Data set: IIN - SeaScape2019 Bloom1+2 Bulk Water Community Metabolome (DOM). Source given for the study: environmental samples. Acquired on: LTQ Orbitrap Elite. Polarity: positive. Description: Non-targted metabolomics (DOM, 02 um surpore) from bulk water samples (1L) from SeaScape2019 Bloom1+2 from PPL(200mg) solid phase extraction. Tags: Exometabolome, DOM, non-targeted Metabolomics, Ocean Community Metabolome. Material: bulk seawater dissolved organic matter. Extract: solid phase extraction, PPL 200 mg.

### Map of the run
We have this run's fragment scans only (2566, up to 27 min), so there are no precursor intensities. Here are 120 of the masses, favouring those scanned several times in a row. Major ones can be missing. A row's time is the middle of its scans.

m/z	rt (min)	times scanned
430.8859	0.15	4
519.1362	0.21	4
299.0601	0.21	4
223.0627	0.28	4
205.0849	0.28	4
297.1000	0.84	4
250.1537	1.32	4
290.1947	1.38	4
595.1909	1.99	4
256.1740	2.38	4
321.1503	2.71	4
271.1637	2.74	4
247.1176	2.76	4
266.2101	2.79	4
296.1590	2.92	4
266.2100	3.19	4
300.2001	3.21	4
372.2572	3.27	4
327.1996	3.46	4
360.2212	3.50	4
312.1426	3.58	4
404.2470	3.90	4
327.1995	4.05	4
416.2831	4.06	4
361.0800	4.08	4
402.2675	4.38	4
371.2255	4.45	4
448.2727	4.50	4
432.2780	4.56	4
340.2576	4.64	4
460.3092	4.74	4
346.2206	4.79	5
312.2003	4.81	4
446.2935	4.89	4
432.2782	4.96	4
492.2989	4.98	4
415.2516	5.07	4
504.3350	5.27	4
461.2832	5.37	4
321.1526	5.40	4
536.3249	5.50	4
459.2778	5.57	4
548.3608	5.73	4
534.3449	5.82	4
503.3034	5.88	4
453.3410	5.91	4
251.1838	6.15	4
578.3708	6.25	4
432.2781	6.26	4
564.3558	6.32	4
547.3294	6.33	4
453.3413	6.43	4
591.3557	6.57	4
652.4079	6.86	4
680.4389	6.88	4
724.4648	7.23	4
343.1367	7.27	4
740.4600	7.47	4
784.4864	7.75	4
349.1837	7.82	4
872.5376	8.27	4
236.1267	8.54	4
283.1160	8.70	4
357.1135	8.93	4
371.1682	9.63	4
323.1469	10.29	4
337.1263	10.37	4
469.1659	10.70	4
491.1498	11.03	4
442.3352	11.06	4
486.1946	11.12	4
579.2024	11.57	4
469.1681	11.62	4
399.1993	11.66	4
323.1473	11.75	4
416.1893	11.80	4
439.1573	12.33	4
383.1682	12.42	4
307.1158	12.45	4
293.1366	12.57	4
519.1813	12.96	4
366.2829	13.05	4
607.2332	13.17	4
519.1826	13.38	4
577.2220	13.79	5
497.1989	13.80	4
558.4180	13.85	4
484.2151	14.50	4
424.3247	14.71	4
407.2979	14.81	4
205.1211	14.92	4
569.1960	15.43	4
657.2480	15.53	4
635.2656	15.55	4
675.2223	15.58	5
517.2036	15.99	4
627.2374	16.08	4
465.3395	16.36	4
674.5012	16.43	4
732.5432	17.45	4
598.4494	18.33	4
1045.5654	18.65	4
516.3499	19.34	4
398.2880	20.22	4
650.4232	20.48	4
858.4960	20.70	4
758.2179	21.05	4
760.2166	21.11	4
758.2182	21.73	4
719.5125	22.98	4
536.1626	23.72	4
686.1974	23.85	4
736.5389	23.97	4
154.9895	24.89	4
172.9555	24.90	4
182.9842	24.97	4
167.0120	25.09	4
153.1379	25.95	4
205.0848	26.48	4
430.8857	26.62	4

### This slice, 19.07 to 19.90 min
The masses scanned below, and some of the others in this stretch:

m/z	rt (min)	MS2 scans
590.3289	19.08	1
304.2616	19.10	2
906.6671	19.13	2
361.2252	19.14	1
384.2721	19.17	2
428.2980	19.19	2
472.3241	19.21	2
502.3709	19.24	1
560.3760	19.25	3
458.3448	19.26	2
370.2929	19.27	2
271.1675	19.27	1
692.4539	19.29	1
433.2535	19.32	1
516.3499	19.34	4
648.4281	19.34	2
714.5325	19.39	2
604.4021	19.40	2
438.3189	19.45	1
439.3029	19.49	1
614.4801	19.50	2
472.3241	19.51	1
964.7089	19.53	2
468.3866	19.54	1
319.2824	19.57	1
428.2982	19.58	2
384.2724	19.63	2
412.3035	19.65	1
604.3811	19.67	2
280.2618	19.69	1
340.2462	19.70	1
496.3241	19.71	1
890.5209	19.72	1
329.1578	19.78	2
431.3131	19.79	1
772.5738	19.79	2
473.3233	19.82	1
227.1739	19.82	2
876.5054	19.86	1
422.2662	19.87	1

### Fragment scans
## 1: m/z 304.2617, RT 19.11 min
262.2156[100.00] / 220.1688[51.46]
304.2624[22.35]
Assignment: C20H34NO+; most likely C20H33NO as [M+H]+. No structure assigned. Confidence 0.98. Likely class: Benzene and substituted derivatives.
Chance of each structure for C20H33NO [M+H]+: 16% CCCCCCCC(=O)Nc1c(C(C)C)cccc1C(C)C (in silico); 84% something else

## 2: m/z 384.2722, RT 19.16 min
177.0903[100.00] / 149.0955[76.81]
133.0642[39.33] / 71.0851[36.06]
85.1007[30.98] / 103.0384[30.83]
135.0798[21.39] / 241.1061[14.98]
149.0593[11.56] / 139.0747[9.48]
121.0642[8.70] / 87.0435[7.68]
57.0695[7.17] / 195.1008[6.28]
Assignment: Composition C21H38NO5+; not identified further. Confidence 0.90.

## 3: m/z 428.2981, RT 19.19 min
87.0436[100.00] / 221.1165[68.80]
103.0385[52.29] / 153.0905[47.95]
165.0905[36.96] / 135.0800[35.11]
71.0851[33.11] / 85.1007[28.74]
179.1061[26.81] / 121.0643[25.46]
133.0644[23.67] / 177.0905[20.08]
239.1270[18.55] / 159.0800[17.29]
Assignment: Composition C23H42NO6+; not identified further. Confidence 0.96.

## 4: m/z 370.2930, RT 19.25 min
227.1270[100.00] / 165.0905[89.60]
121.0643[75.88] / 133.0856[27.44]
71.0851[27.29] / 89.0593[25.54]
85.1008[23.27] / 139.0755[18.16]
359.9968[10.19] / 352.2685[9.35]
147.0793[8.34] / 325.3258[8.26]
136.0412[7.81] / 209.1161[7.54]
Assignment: C21H40NO4+; most likely C21H36O4 as [M+NH4]+. No structure assigned. Confidence 0.96. Likely class: Phenol ethers.
Chance of each structure for C21H36O4 [M+NH4]+: 29% CCCCCCC(C)(C)c1ccc(OCCOCCOCCO)cc1; 71% something else

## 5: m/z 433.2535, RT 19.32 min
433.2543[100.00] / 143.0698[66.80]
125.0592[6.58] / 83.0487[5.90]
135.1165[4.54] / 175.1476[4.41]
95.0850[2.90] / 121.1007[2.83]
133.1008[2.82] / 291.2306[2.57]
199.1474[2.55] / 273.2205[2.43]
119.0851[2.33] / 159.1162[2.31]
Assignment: C23H38NaO6+; most likely C23H38O6 as [M+Na]+. No structure assigned. Another ion of the same compound would help confirm this. Confidence 0.70.

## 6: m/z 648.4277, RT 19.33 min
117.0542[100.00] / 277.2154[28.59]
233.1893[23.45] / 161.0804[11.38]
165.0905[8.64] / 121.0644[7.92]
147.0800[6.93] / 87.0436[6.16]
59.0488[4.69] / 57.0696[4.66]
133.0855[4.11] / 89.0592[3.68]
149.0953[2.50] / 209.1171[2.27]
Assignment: C33H62NO11+; most likely C33H58O11 as [M+NH4]+. No structure assigned. Confidence 1.00. Likely class: Benzene and substituted derivatives.
Chance of each structure for C33H58O11 [M+NH4]+: 19% COC(=O)COCCOCCOCCOCCOCCOCCOCCOCCOc1ccc(C(C)(C)CC(C)(C)C)cc1 (in silico); 4% CCCCCCCCc1ccc(OCCOCCOCCOCCOCCOCCOCCOCCOCC(=O)OC)cc1; 77% something else

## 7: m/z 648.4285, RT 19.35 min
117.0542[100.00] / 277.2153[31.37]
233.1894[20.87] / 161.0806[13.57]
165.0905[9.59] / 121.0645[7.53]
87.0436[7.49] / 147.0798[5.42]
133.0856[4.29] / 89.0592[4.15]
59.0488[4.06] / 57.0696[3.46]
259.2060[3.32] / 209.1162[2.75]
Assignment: C33H62NO11+; most likely C33H58O11 as [M+NH4]+. No structure assigned. Confidence 0.99. Likely class: Benzene and substituted derivatives.
Chance of each structure for C33H58O11 [M+NH4]+: 19% COC(=O)COCCOCCOCCOCCOCCOCCOCCOCCOc1ccc(C(C)(C)CC(C)(C)C)cc1 (in silico); 4% CCCCCCCCc1ccc(OCCOCCOCCOCCOCCOCCOCCOCCOCC(=O)OC)cc1; 77% something else

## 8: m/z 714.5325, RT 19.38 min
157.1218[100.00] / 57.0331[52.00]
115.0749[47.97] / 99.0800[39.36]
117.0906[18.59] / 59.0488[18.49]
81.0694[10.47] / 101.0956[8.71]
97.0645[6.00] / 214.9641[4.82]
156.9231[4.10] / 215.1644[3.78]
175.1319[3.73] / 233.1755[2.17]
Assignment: Ion formula probably C36H76NO12+. Confidence 0.57.
Chance of each structure for C36H72O12 [M+NH4]+: 14% C=CCOCC(C)OCC(C)OCC(C)OCC(C)OCC(C)OCC(C)OCC(C)OCC(C)OCC(C)OCC(C)OCC(C)O (in silico); 86% something else

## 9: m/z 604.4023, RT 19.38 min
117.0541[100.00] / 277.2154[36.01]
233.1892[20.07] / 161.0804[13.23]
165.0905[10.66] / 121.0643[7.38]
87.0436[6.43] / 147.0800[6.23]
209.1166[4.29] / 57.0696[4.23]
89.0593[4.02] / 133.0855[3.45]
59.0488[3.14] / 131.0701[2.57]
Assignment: C31H58NO10+; most likely C31H54O10 as [M+NH4]+. No structure assigned. Confidence 1.00.
Chance of each structure for C31H54O10 [M+NH4]+: 17% COC(=O)COCCOCCOCCOCCOCCOCCOCCOc1ccc(C(C)(C)CC(C)(C)C)cc1 (in silico); 10% CCCCCCCCc1ccc(OCCOCCOCCOCCOCCOCCOCCOCC(=O)OC)cc1; 73% something else

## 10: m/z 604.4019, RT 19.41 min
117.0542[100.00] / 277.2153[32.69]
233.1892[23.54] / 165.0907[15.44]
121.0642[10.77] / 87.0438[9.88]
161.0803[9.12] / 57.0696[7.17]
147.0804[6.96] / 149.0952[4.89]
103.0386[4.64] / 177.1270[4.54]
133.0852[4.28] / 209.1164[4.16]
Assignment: C31H58NO10+; most likely C31H54O10 as [M+NH4]+. No structure assigned. Confidence 0.98.
Chance of each structure for C31H54O10 [M+NH4]+: 17% COC(=O)COCCOCCOCCOCCOCCOCCOCCOc1ccc(C(C)(C)CC(C)(C)C)cc1 (in silico); 10% CCCCCCCCc1ccc(OCCOCCOCCOCCOCCOCCOCCOCC(=O)OC)cc1; 73% something else

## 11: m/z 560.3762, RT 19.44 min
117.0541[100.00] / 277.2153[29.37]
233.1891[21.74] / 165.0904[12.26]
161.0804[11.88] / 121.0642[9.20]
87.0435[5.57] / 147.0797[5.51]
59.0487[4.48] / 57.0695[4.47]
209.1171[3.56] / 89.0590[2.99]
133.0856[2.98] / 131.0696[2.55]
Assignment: C29H54NO9+; most likely C29H50O9 as [M+NH4]+. No structure assigned. Confidence 0.99. Likely class: Benzene and substituted derivatives.
Chance of each structure for C29H50O9 [M+NH4]+: 22% COC(=O)COCCOCCOCCOCCOCCOCCOc1ccc(C(C)(C)CC(C)(C)C)cc1 (in silico); 4% CCCCCCCCc1ccc(OCCOCCOCCOCCOCCOCCOCC(=O)OC)cc1; 74% something else

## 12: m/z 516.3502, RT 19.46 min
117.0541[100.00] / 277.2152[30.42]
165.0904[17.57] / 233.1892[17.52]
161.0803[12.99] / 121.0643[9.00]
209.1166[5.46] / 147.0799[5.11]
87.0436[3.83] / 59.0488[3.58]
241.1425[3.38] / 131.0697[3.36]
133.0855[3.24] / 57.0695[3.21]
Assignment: C27H50NO8+; most likely C27H46O8 as [M+NH4]+. No structure assigned. Confidence 1.00.
Chance of each structure for C27H46O8 [M+NH4]+: 23% COC(=O)COCCOCCOCCOCCOCCOc1ccc(C(C)(C)CC(C)(C)C)cc1 (in silico); 77% something else

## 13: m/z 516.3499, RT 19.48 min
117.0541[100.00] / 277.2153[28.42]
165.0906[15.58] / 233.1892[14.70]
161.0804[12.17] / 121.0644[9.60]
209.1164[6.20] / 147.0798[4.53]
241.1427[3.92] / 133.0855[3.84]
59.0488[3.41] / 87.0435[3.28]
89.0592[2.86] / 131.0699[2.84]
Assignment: C27H50NO8+; most likely C27H46O8 as [M+NH4]+. No structure assigned. Confidence 1.00.
Chance of each structure for C27H46O8 [M+NH4]+: 23% COC(=O)COCCOCCOCCOCCOCCOc1ccc(C(C)(C)CC(C)(C)C)cc1 (in silico); 77% something else

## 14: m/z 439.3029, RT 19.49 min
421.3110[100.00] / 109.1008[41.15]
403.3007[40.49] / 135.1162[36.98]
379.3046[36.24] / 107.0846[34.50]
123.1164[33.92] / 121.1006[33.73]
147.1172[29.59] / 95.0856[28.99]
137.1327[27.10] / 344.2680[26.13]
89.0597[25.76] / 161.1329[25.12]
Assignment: Ion formula probably C25H43O6+.

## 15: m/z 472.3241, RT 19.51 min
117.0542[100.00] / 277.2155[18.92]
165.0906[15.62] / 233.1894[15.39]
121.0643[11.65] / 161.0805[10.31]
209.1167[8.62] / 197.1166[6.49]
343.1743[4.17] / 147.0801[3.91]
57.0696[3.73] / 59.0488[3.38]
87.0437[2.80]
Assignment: Composition C25H46NO7+; not identified further. Confidence 1.00.

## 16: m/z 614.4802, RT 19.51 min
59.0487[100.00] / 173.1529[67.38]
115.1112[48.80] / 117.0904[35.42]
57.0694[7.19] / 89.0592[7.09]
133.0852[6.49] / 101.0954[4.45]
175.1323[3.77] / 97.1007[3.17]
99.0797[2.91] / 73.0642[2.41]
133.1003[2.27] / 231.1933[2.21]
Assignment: C31H68NO10+; most likely C31H64O10 as [M+NH4]+. No structure assigned. Confidence 0.93.
Chance of each structure for C31H64O10 [M+NH4]+: 46% CCCCOCC(C)OCC(C)OCC(C)OCC(C)OCC(C)OCC(C)OCC(C)OCC(C)OCC(C)O; 9% CCCCOC(C)COC(C)COC(C)COC(C)COC(C)COC(C)COC(C)COC(C)COC(C)CO; 45% something else

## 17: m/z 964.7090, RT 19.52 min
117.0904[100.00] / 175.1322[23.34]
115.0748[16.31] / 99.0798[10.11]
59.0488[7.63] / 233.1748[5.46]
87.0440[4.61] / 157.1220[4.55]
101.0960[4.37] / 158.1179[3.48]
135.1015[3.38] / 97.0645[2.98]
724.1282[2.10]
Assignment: Likely CC(O)COC(C)COC(C)COC(C)COC(C)COC(C)COC(C)COC(C)COC(C)COC(C)COC(C)COC(C)COC(C)COC(C)COC(C)COC(C)CO (C48H98O17, [M+NH4]+). Confidence 0.74.
Chance of each structure for C48H98O17 [M+NH4]+: 74% CC(O)COC(C)COC(C)COC(C)COC(C)COC(C)COC(C)COC(C)COC(C)COC(C)COC(C)COC(C)COC(C)COC(C)COC(C)COC(C)CO; 26% something else

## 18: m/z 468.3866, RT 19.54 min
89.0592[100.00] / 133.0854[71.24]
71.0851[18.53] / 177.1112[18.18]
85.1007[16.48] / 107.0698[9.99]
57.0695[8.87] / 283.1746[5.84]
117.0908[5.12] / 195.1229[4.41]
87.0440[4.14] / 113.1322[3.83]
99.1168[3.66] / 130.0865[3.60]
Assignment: Tentatively Hexaethylene glycol monododecyl ether, CCCCCCCCCCCCOCCOCCOCCOCCOCCOCCO or a related isomer (C24H50O7, [M+NH4]+). Confidence 0.55.

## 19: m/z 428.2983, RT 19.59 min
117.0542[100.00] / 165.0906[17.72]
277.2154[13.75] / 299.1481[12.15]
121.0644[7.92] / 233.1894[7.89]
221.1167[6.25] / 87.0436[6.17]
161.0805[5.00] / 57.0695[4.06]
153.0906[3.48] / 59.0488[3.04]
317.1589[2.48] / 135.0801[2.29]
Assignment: C23H42NO6+; most likely C23H38O6 as [M+NH4]+. No structure assigned. Confidence 0.99.
Chance of each structure for C23H38O6 [M+NH4]+: 20% COC(=O)COCCOCCOCCOc1ccc(C(C)(C)CC(C)(C)C)cc1 (in silico); 4% CCCCCCCCc1ccc(OCCOCCOCCOCC(=O)OC)cc1; 76% something else

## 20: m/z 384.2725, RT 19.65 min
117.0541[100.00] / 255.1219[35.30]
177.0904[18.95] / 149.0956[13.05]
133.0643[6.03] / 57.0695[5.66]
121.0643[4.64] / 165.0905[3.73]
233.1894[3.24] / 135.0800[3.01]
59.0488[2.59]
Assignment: Composition C21H38NO5+; not identified further. Confidence 1.00. Likely class: Benzene and substituted derivatives.

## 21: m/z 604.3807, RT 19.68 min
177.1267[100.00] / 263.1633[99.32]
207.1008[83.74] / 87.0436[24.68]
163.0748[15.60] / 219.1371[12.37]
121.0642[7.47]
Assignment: Likely Cc1cc(CCC(=O)OCCOCCOCCOC(=O)CCc2cc(C)c(O)c(C(C)(C)C)c2)cc(C(C)(C)C)c1O (C34H50O8, [M+NH4]+). Confidence 0.84.
Chance of each structure for C34H50O8 [M+NH4]+: 84% Cc1cc(CCC(=O)OCCOCCOCCOC(=O)CCc2cc(C)c(O)c(C(C)(C)C)c2)cc(C(C)(C)C)c1O; 16% something else

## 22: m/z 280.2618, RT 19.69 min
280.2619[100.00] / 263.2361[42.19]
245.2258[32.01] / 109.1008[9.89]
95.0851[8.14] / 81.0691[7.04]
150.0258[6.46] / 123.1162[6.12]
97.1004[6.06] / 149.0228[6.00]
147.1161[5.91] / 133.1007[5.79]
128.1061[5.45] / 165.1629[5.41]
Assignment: Precursor loses NH3 to 263.2361, H2O + NH3 to 245.2258. Tentatively the lipid FA 18:2 amide (C18H33NO, [M+H]+). Confidence 0.68.

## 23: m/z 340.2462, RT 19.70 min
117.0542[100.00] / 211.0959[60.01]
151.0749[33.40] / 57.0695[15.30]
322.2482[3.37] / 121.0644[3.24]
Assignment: Composition C19H34NO4+; not identified further. Confidence 1.00.

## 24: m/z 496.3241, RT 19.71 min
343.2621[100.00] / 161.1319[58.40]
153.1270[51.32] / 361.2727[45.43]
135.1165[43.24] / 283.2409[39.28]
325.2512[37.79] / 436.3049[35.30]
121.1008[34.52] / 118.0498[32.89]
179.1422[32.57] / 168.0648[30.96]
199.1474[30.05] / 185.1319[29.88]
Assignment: Composition C27H46NO7+; not identified further. Confidence 0.98.

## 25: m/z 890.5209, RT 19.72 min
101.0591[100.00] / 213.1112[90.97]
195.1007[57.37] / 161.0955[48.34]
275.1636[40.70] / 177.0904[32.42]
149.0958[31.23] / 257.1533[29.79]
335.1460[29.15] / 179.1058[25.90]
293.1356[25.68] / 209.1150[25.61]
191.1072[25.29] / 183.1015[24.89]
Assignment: C48H76NO14+; most likely C48H72O14 as [M+NH4]+. No structure assigned. Confidence 0.96.

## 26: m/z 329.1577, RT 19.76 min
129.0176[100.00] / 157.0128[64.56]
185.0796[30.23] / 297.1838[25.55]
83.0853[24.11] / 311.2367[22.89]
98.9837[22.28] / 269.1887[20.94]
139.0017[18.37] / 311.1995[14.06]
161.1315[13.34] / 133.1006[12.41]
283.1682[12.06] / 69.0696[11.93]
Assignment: Ion formula probably C16H25O7+. Confidence 0.81.

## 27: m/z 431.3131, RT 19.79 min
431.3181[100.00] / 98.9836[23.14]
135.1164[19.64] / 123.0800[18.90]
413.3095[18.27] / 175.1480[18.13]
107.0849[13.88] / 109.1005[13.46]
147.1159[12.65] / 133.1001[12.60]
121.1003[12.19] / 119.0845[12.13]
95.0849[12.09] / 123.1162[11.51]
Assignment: By mass alone: 147.1159 C11H15+, 135.1164 C10H15+, 123.0800 C8H11O+, 109.1005 C8H13+, 107.0849 C8H11+.

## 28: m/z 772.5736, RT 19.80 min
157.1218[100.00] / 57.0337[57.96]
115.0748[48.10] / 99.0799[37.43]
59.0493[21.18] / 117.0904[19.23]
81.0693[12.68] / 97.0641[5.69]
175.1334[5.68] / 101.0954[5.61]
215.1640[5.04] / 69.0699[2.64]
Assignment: C39H82NO13+; most likely C39H78O13 as [M+NH4]+. No structure assigned. Confidence 0.82.
Chance of each structure for C39H78O13 [M+NH4]+: 13% C=CCOCC(C)OCC(C)OCC(C)OCC(C)OCC(C)OCC(C)OCC(C)OCC(C)OCC(C)OCC(C)OCC(C)OCC(C)O (in silico); 6% C=CCOC(C)COC(C)COC(C)COC(C)COC(C)COC(C)COC(C)COC(C)COC(C)COC(C)COC(C)COC(C)CO (in silico); 81% something else

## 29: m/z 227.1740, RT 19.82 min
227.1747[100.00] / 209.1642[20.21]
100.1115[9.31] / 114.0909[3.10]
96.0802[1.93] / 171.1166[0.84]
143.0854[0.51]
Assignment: C12H23N2O2+; most likely C12H22N2O2 as [M+H]+. No structure assigned. Confidence 0.93.
Chance of each structure for C12H22N2O2 [M+H]+: 40% 1,8-diazacyclotetradeca-7,14-diene-7,14-diol, OC1=NCCCCCC(O)=NCCCCC1; 11% 1,8-diazacyclotetradecane-2,7-dione, O=C1CCCCC(=O)NCCCCCCN1; 6% 6-(3,4,5,6-tetrahydro-2H-azepin-7-ylamino)hexanoic acid, O=C(O)CCCCCNC1=NCCCCC1; 43% something else

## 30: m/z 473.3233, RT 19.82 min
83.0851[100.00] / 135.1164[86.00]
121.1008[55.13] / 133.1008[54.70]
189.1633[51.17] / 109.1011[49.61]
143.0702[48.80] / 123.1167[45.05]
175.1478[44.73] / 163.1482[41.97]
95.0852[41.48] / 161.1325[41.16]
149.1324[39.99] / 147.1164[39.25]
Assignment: Ion formula probably C29H45O5+. Confidence 0.77.

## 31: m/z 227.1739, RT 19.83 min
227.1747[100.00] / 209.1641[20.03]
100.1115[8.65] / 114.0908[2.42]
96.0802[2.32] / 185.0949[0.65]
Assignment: Composition C12H23N2O2+; not identified further. Confidence 0.99.

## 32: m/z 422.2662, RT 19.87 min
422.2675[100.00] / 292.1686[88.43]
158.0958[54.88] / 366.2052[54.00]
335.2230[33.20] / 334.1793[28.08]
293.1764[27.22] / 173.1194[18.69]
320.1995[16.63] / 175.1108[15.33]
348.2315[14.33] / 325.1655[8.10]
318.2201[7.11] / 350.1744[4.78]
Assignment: Composition C27H36NO3+; not identified further. Confidence 0.96.

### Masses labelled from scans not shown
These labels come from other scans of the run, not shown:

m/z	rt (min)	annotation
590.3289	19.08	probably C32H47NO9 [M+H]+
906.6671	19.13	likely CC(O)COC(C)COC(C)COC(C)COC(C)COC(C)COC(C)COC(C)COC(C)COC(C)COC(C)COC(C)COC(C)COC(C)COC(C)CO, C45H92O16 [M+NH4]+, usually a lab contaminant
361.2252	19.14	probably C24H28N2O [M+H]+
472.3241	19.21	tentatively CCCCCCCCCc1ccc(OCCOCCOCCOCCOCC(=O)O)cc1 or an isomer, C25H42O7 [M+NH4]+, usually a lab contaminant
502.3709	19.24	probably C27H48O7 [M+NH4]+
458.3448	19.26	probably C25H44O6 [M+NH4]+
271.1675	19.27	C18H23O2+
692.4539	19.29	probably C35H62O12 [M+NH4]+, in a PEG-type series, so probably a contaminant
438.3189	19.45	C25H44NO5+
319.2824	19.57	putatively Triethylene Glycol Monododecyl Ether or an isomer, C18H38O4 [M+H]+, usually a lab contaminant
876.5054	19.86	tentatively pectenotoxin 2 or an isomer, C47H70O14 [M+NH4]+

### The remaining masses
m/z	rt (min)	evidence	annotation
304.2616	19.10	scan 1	probably C20H33NO [M+H]+
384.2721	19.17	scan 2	C21H38NO5+, in a PEG-type series, so probably a contaminant
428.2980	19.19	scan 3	C23H42NO6+, in a PEG-type series, so probably a contaminant
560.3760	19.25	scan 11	probably C29H50O9 [M+NH4]+, in a PEG-type series, so probably a contaminant
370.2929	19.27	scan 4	probably C21H36O4 [M+NH4]+
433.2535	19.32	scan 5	probably C23H38O6 [M+Na]+
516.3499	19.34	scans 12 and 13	probably C27H46O8 [M+NH4]+, in a PEG-type series, so probably a contaminant
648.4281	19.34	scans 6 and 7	probably C33H58O11 [M+NH4]+, in a PEG-type series, so probably a contaminant
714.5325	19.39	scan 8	tentatively C36H76NO12+
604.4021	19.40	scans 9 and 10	probably C31H54O10 [M+NH4]+, in a PEG-type series, so probably a contaminant
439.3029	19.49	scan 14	tentatively C25H43O6+
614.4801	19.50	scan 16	probably C31H64O10 [M+NH4]+
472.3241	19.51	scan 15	C25H46NO7+, in a PEG-type series, so probably a contaminant
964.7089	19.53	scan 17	likely CC(O)COC(C)COC(C)COC(C)COC(C)COC(C)COC(C)COC(C)COC(C)COC(C)COC(C)COC(C)COC(C)COC(C)COC(C)COC(C)CO, C48H98O17 [M+NH4]+, usually a lab contaminant
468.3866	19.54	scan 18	tentatively Hexaethylene glycol monododecyl ether or an isomer, C24H50O7 [M+NH4]+, usually a lab contaminant
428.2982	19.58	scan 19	probably C23H38O6 [M+NH4]+, in a PEG-type series, so probably a contaminant
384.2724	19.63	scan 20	C21H38NO5+, in a PEG-type series, so probably a contaminant
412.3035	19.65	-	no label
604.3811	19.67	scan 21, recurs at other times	likely Cc1cc(CCC(=O)OCCOCCOCCOC(=O)CCc2cc(C)c(O)c(C(C)(C)C)c2)cc(C(C)(C)C)c1O, C34H50O8 [M+NH4]+, usually a lab contaminant (perhaps background, or a peak's tail)
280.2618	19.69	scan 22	tentatively FA 18:2 amide, C18H33NO [M+H]+
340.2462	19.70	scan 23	C19H34NO4+, in a PEG-type series, so probably a contaminant
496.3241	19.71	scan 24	C27H46NO7+
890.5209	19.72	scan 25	probably C48H72O14 [M+NH4]+
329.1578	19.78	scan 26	tentatively C16H25O7+
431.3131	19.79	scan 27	no label
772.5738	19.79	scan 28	probably C39H78O13 [M+NH4]+
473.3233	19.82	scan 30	tentatively C29H45O5+
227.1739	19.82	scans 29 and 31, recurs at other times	probably C12H22N2O2 [M+H]+ (perhaps background, or a peak's tail)
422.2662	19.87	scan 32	C27H36NO3+